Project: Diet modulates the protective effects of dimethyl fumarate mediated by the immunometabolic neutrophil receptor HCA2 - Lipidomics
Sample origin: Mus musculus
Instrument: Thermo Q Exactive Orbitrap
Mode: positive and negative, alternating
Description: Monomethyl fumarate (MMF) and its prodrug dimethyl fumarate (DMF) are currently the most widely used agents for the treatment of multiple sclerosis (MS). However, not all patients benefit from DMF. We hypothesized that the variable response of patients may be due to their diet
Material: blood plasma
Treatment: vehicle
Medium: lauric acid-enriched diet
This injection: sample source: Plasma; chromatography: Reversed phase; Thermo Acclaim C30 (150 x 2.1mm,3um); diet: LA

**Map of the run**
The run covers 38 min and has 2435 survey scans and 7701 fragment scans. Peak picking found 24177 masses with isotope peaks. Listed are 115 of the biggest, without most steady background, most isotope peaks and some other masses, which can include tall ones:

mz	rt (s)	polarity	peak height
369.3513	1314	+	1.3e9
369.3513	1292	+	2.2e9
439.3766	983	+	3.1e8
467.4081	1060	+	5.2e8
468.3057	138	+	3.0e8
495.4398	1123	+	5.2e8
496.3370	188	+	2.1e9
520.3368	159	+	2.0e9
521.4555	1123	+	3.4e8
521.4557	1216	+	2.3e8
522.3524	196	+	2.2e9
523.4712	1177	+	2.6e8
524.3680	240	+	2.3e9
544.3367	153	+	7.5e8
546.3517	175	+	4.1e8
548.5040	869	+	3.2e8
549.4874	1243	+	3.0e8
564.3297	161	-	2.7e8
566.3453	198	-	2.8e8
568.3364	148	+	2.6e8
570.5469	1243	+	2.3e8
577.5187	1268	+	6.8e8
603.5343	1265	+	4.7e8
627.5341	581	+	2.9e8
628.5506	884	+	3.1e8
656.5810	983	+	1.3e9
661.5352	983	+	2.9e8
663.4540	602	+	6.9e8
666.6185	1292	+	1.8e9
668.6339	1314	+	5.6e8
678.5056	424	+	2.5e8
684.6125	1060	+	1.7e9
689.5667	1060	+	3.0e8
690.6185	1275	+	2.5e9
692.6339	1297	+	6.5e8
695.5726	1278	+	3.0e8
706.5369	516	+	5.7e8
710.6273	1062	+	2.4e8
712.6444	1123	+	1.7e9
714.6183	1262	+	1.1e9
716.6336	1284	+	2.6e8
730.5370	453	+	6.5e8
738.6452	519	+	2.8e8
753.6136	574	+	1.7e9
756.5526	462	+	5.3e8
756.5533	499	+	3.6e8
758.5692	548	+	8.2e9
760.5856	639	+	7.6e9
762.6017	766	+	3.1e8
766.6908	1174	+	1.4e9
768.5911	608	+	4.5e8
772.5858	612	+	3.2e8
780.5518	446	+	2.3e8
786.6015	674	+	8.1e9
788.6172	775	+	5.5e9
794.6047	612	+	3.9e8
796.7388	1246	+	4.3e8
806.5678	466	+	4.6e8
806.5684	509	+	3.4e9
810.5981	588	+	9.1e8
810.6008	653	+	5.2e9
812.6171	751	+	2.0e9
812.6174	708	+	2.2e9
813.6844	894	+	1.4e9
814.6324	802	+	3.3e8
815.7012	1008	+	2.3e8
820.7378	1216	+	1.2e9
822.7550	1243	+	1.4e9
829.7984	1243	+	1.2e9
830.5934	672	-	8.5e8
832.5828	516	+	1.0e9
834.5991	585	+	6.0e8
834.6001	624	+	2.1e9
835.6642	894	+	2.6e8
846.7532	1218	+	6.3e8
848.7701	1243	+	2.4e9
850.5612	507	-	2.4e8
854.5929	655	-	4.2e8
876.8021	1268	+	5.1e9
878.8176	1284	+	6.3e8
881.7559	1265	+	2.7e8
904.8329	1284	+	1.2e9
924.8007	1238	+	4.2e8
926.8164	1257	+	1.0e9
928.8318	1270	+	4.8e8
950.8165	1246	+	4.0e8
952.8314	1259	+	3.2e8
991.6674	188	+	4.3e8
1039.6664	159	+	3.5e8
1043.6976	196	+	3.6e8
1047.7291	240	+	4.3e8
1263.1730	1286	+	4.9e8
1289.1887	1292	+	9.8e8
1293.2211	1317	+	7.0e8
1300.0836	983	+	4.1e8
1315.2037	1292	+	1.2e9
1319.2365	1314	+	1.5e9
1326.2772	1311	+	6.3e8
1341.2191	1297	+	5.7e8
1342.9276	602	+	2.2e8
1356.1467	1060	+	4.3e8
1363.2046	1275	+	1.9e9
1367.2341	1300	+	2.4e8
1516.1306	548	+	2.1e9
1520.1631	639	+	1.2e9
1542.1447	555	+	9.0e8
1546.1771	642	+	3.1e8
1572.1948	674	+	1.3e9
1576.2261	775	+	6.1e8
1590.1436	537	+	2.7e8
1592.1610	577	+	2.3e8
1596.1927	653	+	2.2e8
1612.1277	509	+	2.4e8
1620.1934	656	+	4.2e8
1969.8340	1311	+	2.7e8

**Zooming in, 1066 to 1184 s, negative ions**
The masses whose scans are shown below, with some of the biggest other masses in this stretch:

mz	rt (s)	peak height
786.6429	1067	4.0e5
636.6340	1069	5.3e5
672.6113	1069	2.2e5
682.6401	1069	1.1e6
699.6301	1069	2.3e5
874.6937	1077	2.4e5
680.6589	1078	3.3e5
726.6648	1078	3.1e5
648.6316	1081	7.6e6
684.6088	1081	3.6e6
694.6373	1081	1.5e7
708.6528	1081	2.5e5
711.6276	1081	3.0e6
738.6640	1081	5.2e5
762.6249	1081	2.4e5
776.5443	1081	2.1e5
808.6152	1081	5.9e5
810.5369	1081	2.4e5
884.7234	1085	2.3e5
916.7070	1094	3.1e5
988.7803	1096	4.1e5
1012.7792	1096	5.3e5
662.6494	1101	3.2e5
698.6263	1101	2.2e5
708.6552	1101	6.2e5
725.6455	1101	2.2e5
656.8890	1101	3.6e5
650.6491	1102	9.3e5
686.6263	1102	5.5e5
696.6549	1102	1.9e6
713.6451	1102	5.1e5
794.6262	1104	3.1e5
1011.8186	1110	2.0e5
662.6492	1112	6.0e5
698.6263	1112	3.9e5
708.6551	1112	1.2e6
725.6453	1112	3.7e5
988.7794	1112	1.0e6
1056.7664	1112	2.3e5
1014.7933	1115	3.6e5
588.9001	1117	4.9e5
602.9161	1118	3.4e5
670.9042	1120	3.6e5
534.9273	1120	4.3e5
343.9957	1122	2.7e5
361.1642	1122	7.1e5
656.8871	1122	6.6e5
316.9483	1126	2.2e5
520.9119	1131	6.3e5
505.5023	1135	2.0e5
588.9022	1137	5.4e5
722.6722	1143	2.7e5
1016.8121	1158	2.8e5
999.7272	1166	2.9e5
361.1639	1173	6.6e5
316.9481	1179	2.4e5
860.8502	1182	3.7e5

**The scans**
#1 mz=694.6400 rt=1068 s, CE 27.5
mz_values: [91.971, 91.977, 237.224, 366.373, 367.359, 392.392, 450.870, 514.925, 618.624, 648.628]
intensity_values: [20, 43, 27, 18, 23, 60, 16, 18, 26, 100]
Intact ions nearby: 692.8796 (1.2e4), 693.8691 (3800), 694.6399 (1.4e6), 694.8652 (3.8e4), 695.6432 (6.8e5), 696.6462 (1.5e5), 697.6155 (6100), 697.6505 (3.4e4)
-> Composition C43H84NO5-; not identified further. Estimated probability 1.00. Class: Sphingolipids.
Assigned peaks: m/z 648.628 C42H82NO3- (CH2O2 lost); m/z 618.624 C41H80NO2- (C2H4O3 lost); m/z 392.392 C26H50NO-; m/z 367.359 C24H47O2-; m/z 366.373 C24H48NO-; m/z 237.224 C16H29O-

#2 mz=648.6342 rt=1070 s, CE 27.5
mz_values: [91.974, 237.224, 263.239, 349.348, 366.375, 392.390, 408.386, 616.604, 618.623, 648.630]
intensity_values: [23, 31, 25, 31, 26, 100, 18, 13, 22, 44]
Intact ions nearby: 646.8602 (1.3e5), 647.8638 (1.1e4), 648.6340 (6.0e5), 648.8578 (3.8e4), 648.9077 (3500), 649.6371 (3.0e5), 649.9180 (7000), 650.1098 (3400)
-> Appears at about the same time as scan 1, and together they fit one molecule, C42H83NO3, as [M+HCOO]- there and [M-H]- here. [M-H]- of C42H83NO3. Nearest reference: Cer 42:1;O2; the fit is partial.
Assigned peaks: m/z 648.630 C42H82NO3- (precursor); m/z 616.604 C41H78NO2- (CH4O lost); m/z 408.386 C26H50NO2-; m/z 392.390 C26H50NO-; m/z 366.375 C24H48NO-; m/z 349.348 C24H45O-; m/z 263.239 C18H31O-; m/z 237.224 C16H29O-

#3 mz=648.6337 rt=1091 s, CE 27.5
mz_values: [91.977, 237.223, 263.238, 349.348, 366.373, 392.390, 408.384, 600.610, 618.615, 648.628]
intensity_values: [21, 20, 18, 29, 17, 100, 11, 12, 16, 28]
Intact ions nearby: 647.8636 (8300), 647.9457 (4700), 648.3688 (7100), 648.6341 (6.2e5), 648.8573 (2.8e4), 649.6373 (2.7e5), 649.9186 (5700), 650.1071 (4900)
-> This mass peaks at the same time as that of scan 1, and together they fit one molecule, C42H83NO3, as [M+HCOO]- there and [M-H]- here. C42H83NO3, [M-H]-: Cer 42:1;O2 or an isomer (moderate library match).
Assigned peaks: m/z 648.628 C42H82NO3- (precursor); m/z 408.384 C26H50NO2-; m/z 392.390 C26H50NO-; m/z 366.373 C24H48NO-; m/z 349.348 C24H45O-; m/z 263.238 C18H31O-; m/z 237.223 C16H29O-

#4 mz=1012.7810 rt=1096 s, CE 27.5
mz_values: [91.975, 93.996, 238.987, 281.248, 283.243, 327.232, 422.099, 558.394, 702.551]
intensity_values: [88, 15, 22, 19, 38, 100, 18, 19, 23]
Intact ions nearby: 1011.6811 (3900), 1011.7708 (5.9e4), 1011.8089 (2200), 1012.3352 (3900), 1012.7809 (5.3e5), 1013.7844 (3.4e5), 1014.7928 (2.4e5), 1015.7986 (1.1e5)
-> Tentative composition C61H107NO8P-. A better scan would help confirm this. Estimated probability 0.72.
Possible structures for C61H108NO8P [M-H]- (probability): CCC=CCC=CCC=CCC=CCC=CCC=CCCC(=O)OC(COC=CCCCCCCCCCCCCCCCC)COP(=O)(O)OCCNC(=O)CCCCCCCCCCCCCCC, p=0.07; CCC=CCC=CCC=CCC=CCC=CCC=CCCC(=O)OC(COC=CCCCCCCCCCCCCCC)COP(=O)(O)OCCNC(=O)CCCCCCCCCCCCCCCCC, p=0.07; other, p=0.86
Assigned peaks: m/z 558.394 C30H57NO6P-; m/z 283.243 C21H31-; m/z 281.248 C18H33O2-

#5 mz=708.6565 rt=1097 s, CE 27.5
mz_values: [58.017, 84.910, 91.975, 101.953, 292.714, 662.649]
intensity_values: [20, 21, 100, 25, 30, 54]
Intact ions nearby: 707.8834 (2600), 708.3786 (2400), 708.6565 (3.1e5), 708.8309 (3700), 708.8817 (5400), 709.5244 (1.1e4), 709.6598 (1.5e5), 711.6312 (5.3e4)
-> Tentative composition C44H86NO5-. A better scan would help confirm this. Estimated probability 0.72.
Assigned peaks: m/z 662.649 C43H84NO3- (CH2O2 lost)

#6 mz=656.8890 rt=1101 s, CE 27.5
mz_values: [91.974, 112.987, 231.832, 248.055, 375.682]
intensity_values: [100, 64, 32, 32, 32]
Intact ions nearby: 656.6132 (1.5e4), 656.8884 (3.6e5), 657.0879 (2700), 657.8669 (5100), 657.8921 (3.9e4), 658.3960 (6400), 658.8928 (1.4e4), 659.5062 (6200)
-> Reads as inorganic or metal-containing ion. Estimated probability 0.65.

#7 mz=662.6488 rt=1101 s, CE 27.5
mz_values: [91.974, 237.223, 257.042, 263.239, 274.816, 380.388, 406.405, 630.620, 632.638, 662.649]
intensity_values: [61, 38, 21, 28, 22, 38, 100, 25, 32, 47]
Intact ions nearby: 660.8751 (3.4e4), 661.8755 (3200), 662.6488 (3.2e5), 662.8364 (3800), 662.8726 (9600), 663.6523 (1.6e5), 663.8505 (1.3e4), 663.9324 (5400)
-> Appears at about the same time as scan 5, and together they fit one molecule, C43H85NO3, as [M+HCOO]- there and [M-H]- here. The ion is then C43H84NO3-.
Assigned peaks: m/z 662.649 C43H84NO3- (precursor); m/z 632.638 C42H82NO2- (CH2O lost); m/z 630.620 C42H80NO2- (CH4O lost); m/z 406.405 C27H52NO-; m/z 380.388 C25H50NO-; m/z 263.239 C18H31O-; m/z 237.223 C16H29O-

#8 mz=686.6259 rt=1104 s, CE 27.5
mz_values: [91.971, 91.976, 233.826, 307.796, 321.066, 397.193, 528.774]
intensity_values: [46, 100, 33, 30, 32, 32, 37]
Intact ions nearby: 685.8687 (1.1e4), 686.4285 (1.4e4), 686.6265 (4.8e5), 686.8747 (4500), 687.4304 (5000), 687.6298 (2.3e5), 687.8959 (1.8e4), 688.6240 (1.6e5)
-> Reads as inorganic or metal-containing ion. Estimated probability 0.65.

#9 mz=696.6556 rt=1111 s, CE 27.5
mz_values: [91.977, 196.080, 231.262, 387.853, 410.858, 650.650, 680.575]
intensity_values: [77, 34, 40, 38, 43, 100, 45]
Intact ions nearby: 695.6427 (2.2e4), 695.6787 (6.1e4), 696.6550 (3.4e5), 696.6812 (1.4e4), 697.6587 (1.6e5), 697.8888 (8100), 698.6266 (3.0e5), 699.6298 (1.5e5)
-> Tentative composition C43H86NO5-. Much of the strong signal is not assigned to this ion.

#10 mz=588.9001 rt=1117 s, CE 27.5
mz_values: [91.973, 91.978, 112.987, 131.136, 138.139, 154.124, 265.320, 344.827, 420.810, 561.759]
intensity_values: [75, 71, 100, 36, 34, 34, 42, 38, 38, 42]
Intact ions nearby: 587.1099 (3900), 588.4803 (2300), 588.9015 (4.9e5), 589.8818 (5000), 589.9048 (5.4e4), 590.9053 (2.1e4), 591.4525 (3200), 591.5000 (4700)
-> Reads as inorganic or metal-containing ion. Estimated probability 0.65.

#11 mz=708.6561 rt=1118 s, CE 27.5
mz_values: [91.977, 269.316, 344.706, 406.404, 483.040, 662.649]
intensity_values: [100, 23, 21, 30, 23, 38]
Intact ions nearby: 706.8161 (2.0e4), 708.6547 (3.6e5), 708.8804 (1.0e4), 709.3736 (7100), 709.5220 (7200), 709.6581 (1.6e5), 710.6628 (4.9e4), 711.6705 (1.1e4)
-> Tentative composition C44H86NO5-. Another ion of the same compound would help confirm this. Estimated probability 0.62.
Assigned peaks: m/z 662.649 C43H84NO3- (CH2O2 lost); m/z 406.404 C27H52NO-

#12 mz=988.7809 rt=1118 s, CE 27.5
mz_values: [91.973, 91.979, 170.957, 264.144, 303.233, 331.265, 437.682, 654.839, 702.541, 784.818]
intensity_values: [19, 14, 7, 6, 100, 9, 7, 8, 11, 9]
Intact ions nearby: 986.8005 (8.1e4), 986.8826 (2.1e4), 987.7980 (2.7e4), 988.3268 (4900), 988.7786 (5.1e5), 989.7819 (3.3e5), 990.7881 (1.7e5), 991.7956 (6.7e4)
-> Likely formula C59H108NO8P ([M-H]-, ion C59H107NO8P-). A better scan would help confirm this. Estimated probability 0.80.
Possible structures for C59H108NO8P [M-H]- (probability): CCCCCC=CCC=CCC=CCC=CCCCC(=O)OC(COC=CCCCCCCCCCCCCCC)COP(=O)(O)OCCNC(=O)CCCCCCCCCCCCCCCCC, p=0.07; CCC=CCC=CCC=CCC=CCCCCCCC(=O)OC(COC=CCCCCCCCCCCCCCCCCCC)COP(=O)(O)OCCNC(=O)CCCCCCCCCCCCC, p=0.04; CCCCCC=CCC=CCC=CCC=CCCCC(=O)OC(COC=CCCCCCCCCCCCCCCCC)COP(=O)(O)OCCNC(=O)CCCCCCCCCCCCCCC, p=0.04; CCC=CCC=CCC=CCC=CCCCCCCC(=O)OC(COC=CCCCCCCCCCCCCCCCCCCCCCCCC)COP(=O)(O)OCCNC(=O)CCCCCCC, p=0.04; CCC=CCC=CCC=CCC=CCCCCCCC(=O)OC(COC=CCCCCCCCCCCCCCCCCCCCC)COP(=O)(O)OCCNC(=O)CCCCCCCCCCC, p=0.03; other, p=0.78
Assigned peaks: m/z 702.541 C39H77NO7P-; m/z 331.265 C22H35O2-; m/z 303.233 C20H31O2-

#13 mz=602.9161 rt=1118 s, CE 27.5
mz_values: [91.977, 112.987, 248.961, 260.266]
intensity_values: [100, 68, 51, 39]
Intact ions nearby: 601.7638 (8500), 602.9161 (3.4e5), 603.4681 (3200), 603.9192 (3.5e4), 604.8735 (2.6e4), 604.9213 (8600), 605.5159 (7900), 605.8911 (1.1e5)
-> Reads as inorganic or metal-containing ion. Estimated probability 0.65.

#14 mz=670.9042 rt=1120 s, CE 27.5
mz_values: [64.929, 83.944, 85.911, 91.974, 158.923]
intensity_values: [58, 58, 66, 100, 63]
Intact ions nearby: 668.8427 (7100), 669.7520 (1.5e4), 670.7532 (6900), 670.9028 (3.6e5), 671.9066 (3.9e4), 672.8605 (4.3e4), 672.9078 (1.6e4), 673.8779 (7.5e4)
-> Reads as inorganic or metal-containing ion. Estimated probability 0.65.

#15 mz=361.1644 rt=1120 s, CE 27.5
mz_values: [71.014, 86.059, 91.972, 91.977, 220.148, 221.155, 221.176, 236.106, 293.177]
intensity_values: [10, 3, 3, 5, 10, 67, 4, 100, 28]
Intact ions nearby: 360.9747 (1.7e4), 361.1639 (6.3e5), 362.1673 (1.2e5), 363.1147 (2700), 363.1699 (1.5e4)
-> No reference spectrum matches. No formula scored well. Losses from the precursor: C2H8NO4P to 220.148. Low-mass fragments fit 71.014 C3H3O2-.

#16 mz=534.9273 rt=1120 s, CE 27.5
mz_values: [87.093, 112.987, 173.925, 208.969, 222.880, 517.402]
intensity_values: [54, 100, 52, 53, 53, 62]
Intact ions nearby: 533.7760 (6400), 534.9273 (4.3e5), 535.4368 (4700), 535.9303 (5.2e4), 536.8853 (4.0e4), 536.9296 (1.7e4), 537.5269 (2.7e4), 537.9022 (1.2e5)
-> Reads as inorganic or metal-containing ion. Estimated probability 0.65.

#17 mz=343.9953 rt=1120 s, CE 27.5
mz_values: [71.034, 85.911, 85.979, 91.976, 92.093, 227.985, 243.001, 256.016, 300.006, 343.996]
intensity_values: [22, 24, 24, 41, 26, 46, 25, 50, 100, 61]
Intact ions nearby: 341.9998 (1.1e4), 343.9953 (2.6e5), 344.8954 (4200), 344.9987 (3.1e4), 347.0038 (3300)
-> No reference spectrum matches. Candidate ion formulas, none certain: C8H12NO10P2- 0.23. Losses from the precursor: CO2 to 300.006.

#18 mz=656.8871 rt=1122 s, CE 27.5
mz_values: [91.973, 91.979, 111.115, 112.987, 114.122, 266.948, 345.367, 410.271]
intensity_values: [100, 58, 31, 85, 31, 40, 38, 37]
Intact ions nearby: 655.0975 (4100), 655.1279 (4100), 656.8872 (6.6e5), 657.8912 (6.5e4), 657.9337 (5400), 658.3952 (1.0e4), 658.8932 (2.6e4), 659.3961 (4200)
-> Reads as inorganic or metal-containing ion. A better scan would help confirm this. Estimated probability 0.78.

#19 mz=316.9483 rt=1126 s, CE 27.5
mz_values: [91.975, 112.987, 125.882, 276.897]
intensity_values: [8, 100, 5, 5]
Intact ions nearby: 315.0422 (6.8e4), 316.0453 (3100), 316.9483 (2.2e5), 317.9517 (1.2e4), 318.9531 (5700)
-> Reads as inorganic or metal-containing ion. Estimated probability 0.65.

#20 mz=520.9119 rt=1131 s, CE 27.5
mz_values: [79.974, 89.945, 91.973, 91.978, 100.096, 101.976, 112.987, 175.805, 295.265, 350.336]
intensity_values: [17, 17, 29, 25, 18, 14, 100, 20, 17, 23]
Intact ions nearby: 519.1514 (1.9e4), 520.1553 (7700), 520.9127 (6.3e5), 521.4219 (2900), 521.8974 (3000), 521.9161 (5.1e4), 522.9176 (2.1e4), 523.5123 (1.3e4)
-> Reads as inorganic or metal-containing ion. A better scan would help confirm this. Estimated probability 0.78.

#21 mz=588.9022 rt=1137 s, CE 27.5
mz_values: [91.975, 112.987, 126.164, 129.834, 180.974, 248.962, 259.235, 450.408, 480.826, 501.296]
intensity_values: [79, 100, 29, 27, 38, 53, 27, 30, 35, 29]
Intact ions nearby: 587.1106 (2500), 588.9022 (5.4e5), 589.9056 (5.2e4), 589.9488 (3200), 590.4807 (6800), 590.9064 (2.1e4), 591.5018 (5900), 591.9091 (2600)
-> Reads as inorganic or metal-containing ion. Estimated probability 0.65.

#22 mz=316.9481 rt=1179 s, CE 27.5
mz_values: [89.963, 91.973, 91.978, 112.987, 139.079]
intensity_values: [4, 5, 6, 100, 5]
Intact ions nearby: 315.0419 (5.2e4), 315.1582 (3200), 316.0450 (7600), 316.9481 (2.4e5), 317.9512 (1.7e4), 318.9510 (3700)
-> Reads as inorganic or metal-containing ion. Estimated probability 0.65.

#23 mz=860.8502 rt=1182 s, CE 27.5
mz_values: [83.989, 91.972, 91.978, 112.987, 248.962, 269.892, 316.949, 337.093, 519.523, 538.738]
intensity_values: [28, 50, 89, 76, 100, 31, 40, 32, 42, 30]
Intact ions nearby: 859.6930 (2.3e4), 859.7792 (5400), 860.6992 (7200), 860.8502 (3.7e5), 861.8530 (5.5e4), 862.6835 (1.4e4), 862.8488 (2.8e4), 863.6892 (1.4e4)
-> Likely salt cluster ion: C13H13O26Na12-. Estimated probability 0.59.

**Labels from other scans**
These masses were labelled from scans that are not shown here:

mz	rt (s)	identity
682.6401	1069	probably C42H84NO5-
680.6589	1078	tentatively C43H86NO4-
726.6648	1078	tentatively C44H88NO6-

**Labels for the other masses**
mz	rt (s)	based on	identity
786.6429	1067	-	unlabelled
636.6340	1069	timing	probably [M-H]- of the molecule that gives 682.6401 (C41H83NO3)
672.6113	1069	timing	probably [M+Cl]- of the molecule that gives 682.6401 (C41H83NO3)
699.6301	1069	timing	probably [M+NO3]- of the molecule that gives 682.6401 (C41H83NO3)
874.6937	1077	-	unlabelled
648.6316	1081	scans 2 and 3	tentatively Cer 42:1;O2 or an isomer, C42H83NO3 [M-H]-
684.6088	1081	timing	probably [M+Cl]- of the molecule that gives 648.6316 (tentatively Cer 42:1;O2 or an isomer)
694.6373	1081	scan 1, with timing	probably [M+HCOO]- of the molecule that gives 648.6316 (tentatively Cer 42:1;O2 or an isomer)
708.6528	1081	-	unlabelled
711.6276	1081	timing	probably [M+NO3]- of the molecule that gives 648.6316 (tentatively Cer 42:1;O2 or an isomer)
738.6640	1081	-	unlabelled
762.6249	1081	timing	probably [M+CF3COO]- of the molecule that gives 648.6316 (tentatively Cer 42:1;O2 or an isomer)
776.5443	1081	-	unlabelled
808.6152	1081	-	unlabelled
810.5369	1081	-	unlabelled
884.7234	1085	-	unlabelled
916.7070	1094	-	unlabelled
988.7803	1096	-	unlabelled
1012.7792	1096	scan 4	tentatively C61H107NO8P-
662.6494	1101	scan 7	probably C43H85NO3 [M-H]-
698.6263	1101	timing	probably [M+Cl]- of the molecule that gives 662.6494 (C43H85NO3)
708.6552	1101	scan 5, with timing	probably [M+HCOO]- of the molecule that gives 662.6494 (C43H85NO3)
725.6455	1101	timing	probably [M+NO3]- of the molecule that gives 662.6494 (C43H85NO3)
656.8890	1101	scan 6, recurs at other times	probably an inorganic or metal-containing ion (perhaps background, or a peak's tail)
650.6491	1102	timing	probably [M-H]- of the molecule that gives 696.6549 (tentatively C42H85NO3)
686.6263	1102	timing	probably [M+Cl]- of the molecule that gives 696.6549 (tentatively C42H85NO3)
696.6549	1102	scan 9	tentatively C43H86NO5- (the spectrum may be mixed), which with 650.6491, 686.6263 and 713.6451 fits [M+HCOO]- of C42H85NO3
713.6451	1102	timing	probably [M+NO3]- of the molecule that gives 696.6549 (tentatively C42H85NO3)
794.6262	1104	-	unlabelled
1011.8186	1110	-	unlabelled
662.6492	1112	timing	probably [M-H]- of the molecule that gives 708.6551 (tentatively C43H85NO3)
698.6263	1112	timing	probably [M+Cl]- of the molecule that gives 708.6551 (tentatively C43H85NO3)
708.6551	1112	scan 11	tentatively C44H86NO5-, which with 662.6492, 698.6263 and 725.6453 fits [M+HCOO]- of C43H85NO3
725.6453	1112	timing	probably [M+NO3]- of the molecule that gives 708.6551 (tentatively C43H85NO3)
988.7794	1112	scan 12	probably C59H108NO8P [M-H]-
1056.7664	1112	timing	probably [M-H+HCOONa]- of the molecule that gives 988.7794 (C59H108NO8P)
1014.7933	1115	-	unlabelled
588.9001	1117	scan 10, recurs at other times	probably an inorganic or metal-containing ion (perhaps background, or a peak's tail)
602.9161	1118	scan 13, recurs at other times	probably an inorganic or metal-containing ion (perhaps background, or a peak's tail)
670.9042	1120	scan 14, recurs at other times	probably an inorganic or metal-containing ion (perhaps background, or a peak's tail)
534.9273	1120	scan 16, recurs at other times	probably an inorganic or metal-containing ion (perhaps background, or a peak's tail)
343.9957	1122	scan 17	unlabelled
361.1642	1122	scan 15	unlabelled
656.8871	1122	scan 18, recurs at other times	probably an inorganic or metal-containing ion (perhaps background, or a peak's tail)
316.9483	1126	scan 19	probably an inorganic or metal-containing ion
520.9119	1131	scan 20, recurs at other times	probably an inorganic or metal-containing ion (perhaps background, or a peak's tail)
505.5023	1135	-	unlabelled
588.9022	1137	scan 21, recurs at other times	probably an inorganic or metal-containing ion (perhaps background, or a peak's tail)
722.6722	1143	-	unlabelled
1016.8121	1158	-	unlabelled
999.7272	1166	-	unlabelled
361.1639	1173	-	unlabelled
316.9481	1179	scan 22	probably an inorganic or metal-containing ion
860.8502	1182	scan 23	probably a salt cluster ion

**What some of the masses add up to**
- At 1069 s, 4 masses probably come from one molecule, C41H83NO3: 682.6401 [M+HCOO]-, 636.6340 [M-H]-, 672.6113 [M+Cl]- and 699.6301 [M+NO3]-.
- At 1081 s, 5 masses probably come from one molecule, tentatively Cer 42:1;O2 or an isomer (C42H83NO3): 648.6316 [M-H]-, 694.6373 [M+HCOO]-, 684.6088 [M+Cl]-, 711.6276 [M+NO3]- and 762.6249 [M+CF3COO]-.
- At 1101 s, 4 masses probably come from one molecule, C43H85NO3: 662.6494 [M-H]-, 708.6552 [M+HCOO]-, 698.6263 [M+Cl]- and 725.6455 [M+NO3]-.
- At 1102 s, 4 masses probably come from one molecule, C42H85NO3: 696.6549 [M+HCOO]-, 650.6491 [M-H]-, 686.6263 [M+Cl]- and 713.6451 [M+NO3]-.
- At 1112 s, 2 masses probably come from one molecule, C59H108NO8P: 988.7794 [M-H]- and 1056.7664 [M-H+HCOONa]-.
- At 1112 s, 4 masses probably come from one molecule, C43H85NO3: 708.6551 [M+HCOO]-, 662.6492 [M-H]-, 698.6263 [M+Cl]- and 725.6453 [M+NO3]-.